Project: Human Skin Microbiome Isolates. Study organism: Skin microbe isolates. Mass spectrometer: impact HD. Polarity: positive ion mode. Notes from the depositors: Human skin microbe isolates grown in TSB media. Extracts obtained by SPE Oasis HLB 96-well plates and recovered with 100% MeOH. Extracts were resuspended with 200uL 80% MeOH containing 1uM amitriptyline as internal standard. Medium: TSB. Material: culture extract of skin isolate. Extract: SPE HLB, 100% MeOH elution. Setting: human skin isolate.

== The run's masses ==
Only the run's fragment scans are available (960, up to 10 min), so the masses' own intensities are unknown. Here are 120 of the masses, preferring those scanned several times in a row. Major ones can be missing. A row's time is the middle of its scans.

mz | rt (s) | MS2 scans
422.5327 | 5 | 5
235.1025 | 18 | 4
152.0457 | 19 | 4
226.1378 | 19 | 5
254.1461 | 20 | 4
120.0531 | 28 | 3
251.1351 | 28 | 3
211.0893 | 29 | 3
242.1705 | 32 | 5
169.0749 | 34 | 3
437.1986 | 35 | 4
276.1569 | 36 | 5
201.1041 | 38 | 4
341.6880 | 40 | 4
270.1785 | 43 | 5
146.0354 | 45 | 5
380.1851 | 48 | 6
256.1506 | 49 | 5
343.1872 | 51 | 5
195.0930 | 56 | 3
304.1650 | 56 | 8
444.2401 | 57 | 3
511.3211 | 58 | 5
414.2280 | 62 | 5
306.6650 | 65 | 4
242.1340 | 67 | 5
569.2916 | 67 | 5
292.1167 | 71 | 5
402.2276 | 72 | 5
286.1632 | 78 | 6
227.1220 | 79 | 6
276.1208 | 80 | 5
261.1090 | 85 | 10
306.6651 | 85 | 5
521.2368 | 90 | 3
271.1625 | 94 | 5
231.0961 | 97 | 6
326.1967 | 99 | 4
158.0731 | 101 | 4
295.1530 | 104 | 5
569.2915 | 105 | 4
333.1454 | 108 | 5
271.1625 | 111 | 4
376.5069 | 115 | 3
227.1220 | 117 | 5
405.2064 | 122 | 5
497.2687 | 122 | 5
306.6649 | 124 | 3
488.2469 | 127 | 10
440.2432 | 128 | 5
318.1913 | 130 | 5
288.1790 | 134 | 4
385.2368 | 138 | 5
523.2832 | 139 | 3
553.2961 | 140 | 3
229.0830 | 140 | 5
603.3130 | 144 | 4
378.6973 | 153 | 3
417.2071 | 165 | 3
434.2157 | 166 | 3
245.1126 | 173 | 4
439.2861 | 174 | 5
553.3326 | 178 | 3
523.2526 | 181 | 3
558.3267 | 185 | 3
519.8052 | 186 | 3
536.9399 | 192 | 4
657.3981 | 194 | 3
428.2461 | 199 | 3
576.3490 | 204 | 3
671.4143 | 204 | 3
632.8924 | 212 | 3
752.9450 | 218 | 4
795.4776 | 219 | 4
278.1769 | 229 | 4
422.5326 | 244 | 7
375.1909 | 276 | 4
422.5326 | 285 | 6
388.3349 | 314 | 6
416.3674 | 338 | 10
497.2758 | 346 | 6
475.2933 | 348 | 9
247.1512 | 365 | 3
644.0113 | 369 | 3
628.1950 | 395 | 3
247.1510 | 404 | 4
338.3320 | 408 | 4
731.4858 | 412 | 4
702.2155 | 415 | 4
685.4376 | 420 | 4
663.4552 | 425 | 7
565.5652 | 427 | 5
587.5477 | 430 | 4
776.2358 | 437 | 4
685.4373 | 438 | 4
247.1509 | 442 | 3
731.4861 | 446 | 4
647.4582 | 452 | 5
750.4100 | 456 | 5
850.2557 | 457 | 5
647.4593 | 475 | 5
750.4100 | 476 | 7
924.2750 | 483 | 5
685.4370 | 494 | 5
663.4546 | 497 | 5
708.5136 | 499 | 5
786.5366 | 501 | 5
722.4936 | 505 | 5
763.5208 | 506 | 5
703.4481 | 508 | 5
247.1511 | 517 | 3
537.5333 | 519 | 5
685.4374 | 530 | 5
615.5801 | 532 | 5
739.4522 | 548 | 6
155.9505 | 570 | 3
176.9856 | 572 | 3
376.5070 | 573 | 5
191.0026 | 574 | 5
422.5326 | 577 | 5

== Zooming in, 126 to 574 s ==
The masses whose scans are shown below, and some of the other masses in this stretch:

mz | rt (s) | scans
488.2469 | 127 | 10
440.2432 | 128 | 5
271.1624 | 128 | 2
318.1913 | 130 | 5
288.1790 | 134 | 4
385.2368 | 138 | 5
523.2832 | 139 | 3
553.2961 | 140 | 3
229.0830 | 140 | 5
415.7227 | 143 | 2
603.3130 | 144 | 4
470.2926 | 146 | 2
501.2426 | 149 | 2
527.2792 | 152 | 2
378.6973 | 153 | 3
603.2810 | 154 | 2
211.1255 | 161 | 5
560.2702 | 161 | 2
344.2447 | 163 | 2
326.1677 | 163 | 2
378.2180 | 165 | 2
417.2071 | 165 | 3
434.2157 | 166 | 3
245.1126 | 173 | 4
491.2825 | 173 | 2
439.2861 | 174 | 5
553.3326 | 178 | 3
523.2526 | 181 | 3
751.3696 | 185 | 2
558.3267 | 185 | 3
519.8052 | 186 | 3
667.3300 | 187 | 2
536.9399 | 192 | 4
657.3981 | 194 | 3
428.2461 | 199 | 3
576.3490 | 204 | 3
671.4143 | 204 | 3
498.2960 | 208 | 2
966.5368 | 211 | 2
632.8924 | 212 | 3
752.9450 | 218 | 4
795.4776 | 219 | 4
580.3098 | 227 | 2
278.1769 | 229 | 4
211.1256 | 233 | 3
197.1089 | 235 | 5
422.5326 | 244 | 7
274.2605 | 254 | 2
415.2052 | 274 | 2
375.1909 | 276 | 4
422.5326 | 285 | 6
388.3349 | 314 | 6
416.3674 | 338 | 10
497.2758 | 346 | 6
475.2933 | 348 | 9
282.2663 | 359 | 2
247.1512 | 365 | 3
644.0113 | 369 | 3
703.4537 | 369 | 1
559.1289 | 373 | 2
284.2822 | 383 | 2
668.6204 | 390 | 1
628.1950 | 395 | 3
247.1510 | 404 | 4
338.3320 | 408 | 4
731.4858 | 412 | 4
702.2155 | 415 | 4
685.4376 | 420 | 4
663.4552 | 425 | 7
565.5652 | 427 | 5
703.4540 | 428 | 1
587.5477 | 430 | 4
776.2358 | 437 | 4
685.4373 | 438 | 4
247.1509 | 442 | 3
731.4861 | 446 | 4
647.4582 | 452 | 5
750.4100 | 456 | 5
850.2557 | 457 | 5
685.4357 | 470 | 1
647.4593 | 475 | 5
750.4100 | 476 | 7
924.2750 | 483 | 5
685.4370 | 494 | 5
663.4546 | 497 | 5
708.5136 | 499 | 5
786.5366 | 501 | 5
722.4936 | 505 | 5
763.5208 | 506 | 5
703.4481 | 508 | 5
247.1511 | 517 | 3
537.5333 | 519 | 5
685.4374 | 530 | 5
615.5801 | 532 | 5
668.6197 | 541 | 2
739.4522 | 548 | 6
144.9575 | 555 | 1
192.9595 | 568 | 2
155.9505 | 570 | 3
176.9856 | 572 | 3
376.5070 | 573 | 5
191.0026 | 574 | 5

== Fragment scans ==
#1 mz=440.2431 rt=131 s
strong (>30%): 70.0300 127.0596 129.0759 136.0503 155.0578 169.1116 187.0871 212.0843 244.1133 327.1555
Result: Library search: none. No confident formula.

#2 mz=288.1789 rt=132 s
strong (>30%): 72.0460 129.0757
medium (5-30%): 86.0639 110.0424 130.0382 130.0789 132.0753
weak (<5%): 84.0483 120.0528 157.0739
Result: Probably not a sample metabolite as such: magnesium adduct ion, MgC13H28O5+. Confidence 0.64.

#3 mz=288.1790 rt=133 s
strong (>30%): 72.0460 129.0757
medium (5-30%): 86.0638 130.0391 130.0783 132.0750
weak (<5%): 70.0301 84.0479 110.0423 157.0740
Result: Probably not a sample metabolite as such: magnesium adduct ion, MgC13H28O5+. Confidence 0.64.

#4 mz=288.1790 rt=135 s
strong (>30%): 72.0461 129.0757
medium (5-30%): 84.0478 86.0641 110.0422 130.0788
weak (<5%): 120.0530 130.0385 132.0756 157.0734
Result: Probably not a sample metabolite as such: magnesium adduct ion, MgC13H28O5+. Confidence 0.64.

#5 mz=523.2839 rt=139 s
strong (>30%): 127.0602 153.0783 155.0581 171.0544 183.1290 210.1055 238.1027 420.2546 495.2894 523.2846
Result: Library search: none. No confident formula.

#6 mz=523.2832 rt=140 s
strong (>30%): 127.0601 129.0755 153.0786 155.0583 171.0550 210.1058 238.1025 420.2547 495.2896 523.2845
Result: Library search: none. No confident formula.

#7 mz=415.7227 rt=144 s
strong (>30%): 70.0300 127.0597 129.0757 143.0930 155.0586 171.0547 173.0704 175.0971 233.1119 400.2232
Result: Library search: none. No confident formula. By mass alone: 143.0930 C5H11N4O+.

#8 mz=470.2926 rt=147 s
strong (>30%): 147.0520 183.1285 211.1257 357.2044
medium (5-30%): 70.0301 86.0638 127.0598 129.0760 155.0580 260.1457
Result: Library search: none. No confident formula.

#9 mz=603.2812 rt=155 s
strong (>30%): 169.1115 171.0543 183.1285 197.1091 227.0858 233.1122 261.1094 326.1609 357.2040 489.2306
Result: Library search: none. No confident formula.

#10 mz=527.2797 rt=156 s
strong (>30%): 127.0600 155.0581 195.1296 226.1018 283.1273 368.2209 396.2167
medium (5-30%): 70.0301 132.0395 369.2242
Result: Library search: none. No confident formula.

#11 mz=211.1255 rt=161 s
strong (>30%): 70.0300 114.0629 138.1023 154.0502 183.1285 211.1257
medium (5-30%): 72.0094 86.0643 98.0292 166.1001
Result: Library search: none. No confident formula.

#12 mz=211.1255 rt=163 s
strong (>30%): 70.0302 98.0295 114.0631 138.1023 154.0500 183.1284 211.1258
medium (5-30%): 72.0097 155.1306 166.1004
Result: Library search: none. No confident formula.

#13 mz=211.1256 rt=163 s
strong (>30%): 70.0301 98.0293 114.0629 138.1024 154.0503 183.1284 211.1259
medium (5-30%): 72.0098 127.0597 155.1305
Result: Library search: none. No confident formula.

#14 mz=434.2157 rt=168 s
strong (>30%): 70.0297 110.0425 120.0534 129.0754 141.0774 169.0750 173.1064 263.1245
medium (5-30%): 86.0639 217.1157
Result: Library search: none. No confident formula. By mass alone: 141.0774 C5H9N4O+.

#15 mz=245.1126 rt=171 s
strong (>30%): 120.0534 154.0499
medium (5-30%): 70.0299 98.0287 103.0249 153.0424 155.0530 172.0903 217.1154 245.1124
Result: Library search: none. No confident formula. Neutral losses: C3H9NO2 to 154.0499. By mass alone: 154.0499 C7H8NO3+.

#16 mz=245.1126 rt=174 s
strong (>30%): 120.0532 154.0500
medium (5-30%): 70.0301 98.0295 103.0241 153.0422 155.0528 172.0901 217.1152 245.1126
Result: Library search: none. No confident formula. Neutral losses: C3H9NO2 to 154.0500. By mass alone: 154.0500 C7H8NO3+.

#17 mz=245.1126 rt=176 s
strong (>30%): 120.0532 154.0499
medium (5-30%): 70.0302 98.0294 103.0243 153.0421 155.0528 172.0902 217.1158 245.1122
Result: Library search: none. No confident formula. Neutral losses: C3H9NO2 to 154.0499. By mass alone: 154.0499 C7H8NO3+.

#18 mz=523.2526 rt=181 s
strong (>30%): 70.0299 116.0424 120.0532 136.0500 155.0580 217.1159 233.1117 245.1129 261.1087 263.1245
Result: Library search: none. No confident formula. By mass alone: 136.0500 C6H6N3O+.

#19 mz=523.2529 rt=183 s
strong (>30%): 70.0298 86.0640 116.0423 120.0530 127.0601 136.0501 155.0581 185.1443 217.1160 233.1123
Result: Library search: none. No confident formula. By mass alone: 136.0501 C6H6N3O+.

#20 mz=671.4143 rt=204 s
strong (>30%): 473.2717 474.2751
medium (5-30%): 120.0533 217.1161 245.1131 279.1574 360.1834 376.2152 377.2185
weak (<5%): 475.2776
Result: Tentative composition C35H55N6O7+. This spectrum alone may not be enough to confirm it. Confidence 0.52.
Peak assignments: 245.1131: C10H17N2O5+; 376.2152: C24H28N2O2+•; 473.2717: C20H37N6O7+ (C15H18 lost)

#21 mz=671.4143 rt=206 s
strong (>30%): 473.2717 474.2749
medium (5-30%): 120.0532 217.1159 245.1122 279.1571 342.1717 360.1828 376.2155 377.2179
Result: Tentative composition C35H55N6O7+. This spectrum alone may not be enough to confirm it. Confidence 0.56.
Peak assignments: 245.1122: C8H15N5O4+•; 279.1571: C12H19N6O2+; 342.1717: C21H20N5+; 360.1828: C21H22N5O+; 376.2155: C24H28N2O2+•; 473.2717: C20H37N6O7+ (C15H18 lost)

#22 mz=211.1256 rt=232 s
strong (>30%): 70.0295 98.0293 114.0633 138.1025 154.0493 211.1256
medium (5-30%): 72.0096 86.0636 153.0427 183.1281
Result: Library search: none. No confident formula.

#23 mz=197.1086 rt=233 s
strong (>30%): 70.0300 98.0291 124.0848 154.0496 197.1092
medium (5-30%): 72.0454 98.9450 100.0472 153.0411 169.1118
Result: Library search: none. No confident formula.

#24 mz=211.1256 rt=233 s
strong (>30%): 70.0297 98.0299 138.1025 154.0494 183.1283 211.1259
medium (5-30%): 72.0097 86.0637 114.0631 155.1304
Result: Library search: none. No confident formula.

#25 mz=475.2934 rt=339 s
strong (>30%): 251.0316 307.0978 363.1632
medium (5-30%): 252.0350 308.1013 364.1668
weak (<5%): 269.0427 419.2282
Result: Tentative composition C26H35N8O+. This ion alone may not settle the call. Some main peaks are unassigned, so the spectrum may be mixed.

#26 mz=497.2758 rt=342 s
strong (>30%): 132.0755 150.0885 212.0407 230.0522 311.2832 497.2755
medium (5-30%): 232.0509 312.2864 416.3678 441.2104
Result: Tentative composition C26H34N8NaO+. A better scan would help confirm this. Confidence 0.78.
Peak assignments: 150.0885: C7H13NNaO+; 212.0407: C7H5N6NaO+•; 497.2755: C26H34N8NaO+ precursor

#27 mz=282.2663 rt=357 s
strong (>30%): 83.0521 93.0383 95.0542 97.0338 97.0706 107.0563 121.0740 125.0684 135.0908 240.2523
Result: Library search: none. No confident formula.

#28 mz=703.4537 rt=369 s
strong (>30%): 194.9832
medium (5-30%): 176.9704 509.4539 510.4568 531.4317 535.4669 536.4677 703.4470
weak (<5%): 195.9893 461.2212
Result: Tentative composition C35H69NaO10P+.
Peak assignments: 509.4539: C30H62NaO4+ (C5H7O6P lost); 703.4470: C35H69NaO10P+ precursor

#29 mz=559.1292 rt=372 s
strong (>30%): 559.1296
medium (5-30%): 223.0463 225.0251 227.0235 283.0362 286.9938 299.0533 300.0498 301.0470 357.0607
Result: Tentative composition C26H25ClN6NaO3S+. A better scan would help confirm this. Confidence 0.69.
Peak assignments: 223.0463: C6H9ClN6Na+; 225.0251: C10H10ClN2S+; 286.9938: C10H5ClN4NaO3+; 559.1296: C26H25ClN6NaO3S+ precursor
Structure candidates for C26H25ClN6O3S [M+Na]+, most likely first: N#CCCN(C1CCCC1)S(=O)(=O)c1ccc(Nc2ncc3c(n2)-c2ccc(Cl)cc2NC(=O)C3)cc1 0.08; [C-]#[N+]CCN(C1CCCC1)S(=O)(=O)c1ccc(Nc2ncc3c(n2)-c2ccc(Cl)cc2NC(=O)C3)cc1 0.03; other 0.89

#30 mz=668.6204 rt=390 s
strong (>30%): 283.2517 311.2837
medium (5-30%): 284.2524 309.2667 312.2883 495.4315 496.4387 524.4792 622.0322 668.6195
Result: Tentative composition C41H82NO5+. A better scan would help confirm this.

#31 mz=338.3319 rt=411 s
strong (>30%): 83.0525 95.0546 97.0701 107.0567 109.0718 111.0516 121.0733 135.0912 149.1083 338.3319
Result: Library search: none. No confident formula. By mass alone: 135.0912 C8H11N2+.

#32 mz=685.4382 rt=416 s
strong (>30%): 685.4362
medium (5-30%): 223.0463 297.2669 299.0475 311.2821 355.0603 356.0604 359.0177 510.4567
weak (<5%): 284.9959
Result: The ion is C42H63NaO4P+. This ion alone may not settle the call.

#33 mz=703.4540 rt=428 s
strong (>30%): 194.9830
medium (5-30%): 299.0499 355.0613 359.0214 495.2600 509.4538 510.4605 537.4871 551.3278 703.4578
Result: Tentative composition C35H69NaO10P+. This ion alone may not settle the call.

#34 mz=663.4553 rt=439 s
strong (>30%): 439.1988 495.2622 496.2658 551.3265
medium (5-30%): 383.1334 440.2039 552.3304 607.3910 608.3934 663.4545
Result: The ion is C42H64O4P+. A better scan would help confirm this.

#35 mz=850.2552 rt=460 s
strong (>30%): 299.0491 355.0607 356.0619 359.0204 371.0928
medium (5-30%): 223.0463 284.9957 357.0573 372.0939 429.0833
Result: Tentative composition C42H44NO18+. This ion alone may not settle the call. Confidence 0.78.
Peak assignments: 284.9957: C6H7NO12+•; 429.0833: C24H15NO7+•

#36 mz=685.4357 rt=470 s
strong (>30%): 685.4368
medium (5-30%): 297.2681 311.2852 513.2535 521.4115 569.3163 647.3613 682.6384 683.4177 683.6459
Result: [M+Na]+ of C42H63O4P, probably Tris(2,4-di-tert-butylphenyl)phosphate, CC(C)(C)c1ccc(OP(=O)(Oc2ccc(C(C)(C)C)cc2C(C)(C)C)Oc2ccc(C(C)(C)C)cc2C(C)(C)C)c(C(C)(C)C)c1. This ion alone may not settle the call. Confidence 0.74.
Peak assignments: 513.2535: C31H39NaO3P+ (C11H24O lost); 569.3163: C35H47NaO3P+ (C7H16O lost); 685.4368: C42H63NaO4P+ precursor

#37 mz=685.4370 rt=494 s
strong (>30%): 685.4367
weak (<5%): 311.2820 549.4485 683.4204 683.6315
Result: The ion is C42H63NaO4P+. This ion alone may not settle the call.

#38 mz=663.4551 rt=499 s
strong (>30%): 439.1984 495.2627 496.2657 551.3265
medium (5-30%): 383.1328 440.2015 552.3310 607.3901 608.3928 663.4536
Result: [M+H]+ of Tris(2,4-di-tert-butylphenyl)phosphate (C42H63O4P); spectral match. CC(C)(C)c1ccc(OP(=O)(Oc2ccc(C(C)(C)C)cc2C(C)(C)C)Oc2ccc(C(C)(C)C)cc2C(C)(C)C)c(C(C)(C)C)c1.
Peak assignments: 551.3265: C34H48O4P+ (C8H16 lost); 607.3901: C38H56O4P+ (C4H8 lost); 663.4536: C42H64O4P+ precursor

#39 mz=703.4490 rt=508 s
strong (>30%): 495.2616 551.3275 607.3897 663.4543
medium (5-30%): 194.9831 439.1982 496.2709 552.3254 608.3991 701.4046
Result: Tentative composition C42H65NaO5P+. Confidence 0.87.
Peak assignments: 663.4543: C42H64O4P+ (HNaO lost)

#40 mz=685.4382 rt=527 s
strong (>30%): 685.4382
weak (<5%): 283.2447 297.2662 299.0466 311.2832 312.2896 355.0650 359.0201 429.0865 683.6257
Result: Tentative composition C42H63NaO4P+. This ion alone may not settle the call.

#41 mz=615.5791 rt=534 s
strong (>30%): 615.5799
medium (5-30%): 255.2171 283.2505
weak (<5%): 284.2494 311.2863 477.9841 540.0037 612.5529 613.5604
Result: Tentative composition C38H76N2NaO2+. A better scan would help confirm this.

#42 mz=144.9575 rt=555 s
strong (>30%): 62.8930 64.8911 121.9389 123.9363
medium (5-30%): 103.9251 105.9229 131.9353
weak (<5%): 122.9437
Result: Reads as inorganic or metal-containing ion. Confidence 0.80.

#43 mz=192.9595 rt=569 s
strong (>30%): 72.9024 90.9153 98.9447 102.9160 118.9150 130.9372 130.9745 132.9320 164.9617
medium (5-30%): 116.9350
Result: Reads as inorganic or metal-containing ion. Confidence 0.80.

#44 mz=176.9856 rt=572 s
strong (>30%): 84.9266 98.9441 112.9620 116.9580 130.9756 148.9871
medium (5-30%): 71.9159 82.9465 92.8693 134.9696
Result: Reads as inorganic or metal-containing ion. Confidence 0.80.

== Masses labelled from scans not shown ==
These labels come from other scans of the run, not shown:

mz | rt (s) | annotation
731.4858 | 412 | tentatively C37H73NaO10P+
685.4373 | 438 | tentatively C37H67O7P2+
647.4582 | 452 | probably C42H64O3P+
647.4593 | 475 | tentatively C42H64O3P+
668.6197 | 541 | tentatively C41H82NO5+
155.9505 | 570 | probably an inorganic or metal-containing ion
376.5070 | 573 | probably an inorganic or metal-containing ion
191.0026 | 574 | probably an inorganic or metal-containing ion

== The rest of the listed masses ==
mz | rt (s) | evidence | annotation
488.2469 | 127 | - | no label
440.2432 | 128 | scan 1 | no label
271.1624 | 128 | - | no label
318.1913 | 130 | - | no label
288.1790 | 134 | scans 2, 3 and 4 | probably a magnesium adduct ion
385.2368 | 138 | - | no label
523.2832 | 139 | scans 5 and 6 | no label
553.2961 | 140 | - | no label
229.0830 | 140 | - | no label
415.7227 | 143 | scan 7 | no label
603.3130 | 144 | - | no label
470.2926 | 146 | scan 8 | no label
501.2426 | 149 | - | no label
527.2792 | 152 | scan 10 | no label
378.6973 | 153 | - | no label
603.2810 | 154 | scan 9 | no label
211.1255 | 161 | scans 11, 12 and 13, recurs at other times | no label (perhaps background, or a peak's tail)
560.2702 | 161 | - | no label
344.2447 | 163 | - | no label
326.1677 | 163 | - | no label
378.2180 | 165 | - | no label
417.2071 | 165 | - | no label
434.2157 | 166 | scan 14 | no label
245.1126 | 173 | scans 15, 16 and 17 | no label
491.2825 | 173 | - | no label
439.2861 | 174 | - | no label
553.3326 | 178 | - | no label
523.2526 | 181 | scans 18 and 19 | no label
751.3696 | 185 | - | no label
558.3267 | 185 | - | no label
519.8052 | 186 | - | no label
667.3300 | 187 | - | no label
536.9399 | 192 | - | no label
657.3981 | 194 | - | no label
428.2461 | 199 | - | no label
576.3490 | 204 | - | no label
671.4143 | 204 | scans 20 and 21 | tentatively C35H55N6O7+
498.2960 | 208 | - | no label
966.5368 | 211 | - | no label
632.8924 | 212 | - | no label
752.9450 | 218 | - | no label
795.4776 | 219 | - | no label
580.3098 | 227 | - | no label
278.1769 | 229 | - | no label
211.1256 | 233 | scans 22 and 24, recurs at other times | no label (perhaps background, or a peak's tail)
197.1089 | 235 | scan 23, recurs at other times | no label (perhaps background, or a peak's tail)
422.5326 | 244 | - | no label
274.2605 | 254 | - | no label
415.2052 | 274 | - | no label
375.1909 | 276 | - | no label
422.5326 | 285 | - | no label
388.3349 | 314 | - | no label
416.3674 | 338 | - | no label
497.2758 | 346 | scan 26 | tentatively C26H34N8NaO+
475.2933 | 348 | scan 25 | tentatively C26H35N8O+ (the spectrum may be mixed)
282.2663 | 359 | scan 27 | no label
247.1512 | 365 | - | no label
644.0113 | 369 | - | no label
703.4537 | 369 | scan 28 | tentatively C35H69NaO10P+
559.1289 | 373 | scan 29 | tentatively C26H25ClN6NaO3S+
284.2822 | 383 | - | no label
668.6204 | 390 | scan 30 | tentatively C41H82NO5+
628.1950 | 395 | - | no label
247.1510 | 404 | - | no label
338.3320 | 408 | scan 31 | no label
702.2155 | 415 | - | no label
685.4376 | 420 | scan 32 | probably C42H63NaO4P+
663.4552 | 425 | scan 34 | probably C42H64O4P+
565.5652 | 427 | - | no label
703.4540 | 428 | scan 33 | tentatively C35H69NaO10P+
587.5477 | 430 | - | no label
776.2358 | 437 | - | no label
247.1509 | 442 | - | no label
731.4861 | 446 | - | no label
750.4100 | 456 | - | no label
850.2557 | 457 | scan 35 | tentatively C42H44NO18+
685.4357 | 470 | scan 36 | likely Tris(2,4-di-tert-butylphenyl)phosphate, C42H63O4P [M+Na]+, usually a lab contaminant
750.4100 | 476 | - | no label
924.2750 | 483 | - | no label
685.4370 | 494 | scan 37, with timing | probably [M+Na]+ of the molecule that gives 663.4546 (putatively Tris(2,4-di-tert-butylphenyl)phosphate), usually a lab contaminant
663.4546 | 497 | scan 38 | putatively Tris(2,4-di-tert-butylphenyl)phosphate, C42H63O4P [M+H]+, usually a lab contaminant
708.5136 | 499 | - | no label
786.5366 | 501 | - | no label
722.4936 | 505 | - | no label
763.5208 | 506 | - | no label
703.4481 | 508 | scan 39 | tentatively C42H65NaO5P+
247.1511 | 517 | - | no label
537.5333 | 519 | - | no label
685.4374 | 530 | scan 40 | tentatively C42H63NaO4P+
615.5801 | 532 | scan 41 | tentatively C38H76N2NaO2+
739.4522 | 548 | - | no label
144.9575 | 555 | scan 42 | probably an inorganic or metal-containing ion
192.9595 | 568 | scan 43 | probably an inorganic or metal-containing ion
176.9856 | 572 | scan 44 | probably an inorganic or metal-containing ion

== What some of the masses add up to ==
- At 497 s, 2 masses probably come from one molecule, putatively Tris(2,4-di-tert-butylphenyl)phosphate (C42H63O4P), usually a lab contaminant: 663.4546 [M+H]+ and 685.4370 [M+Na]+.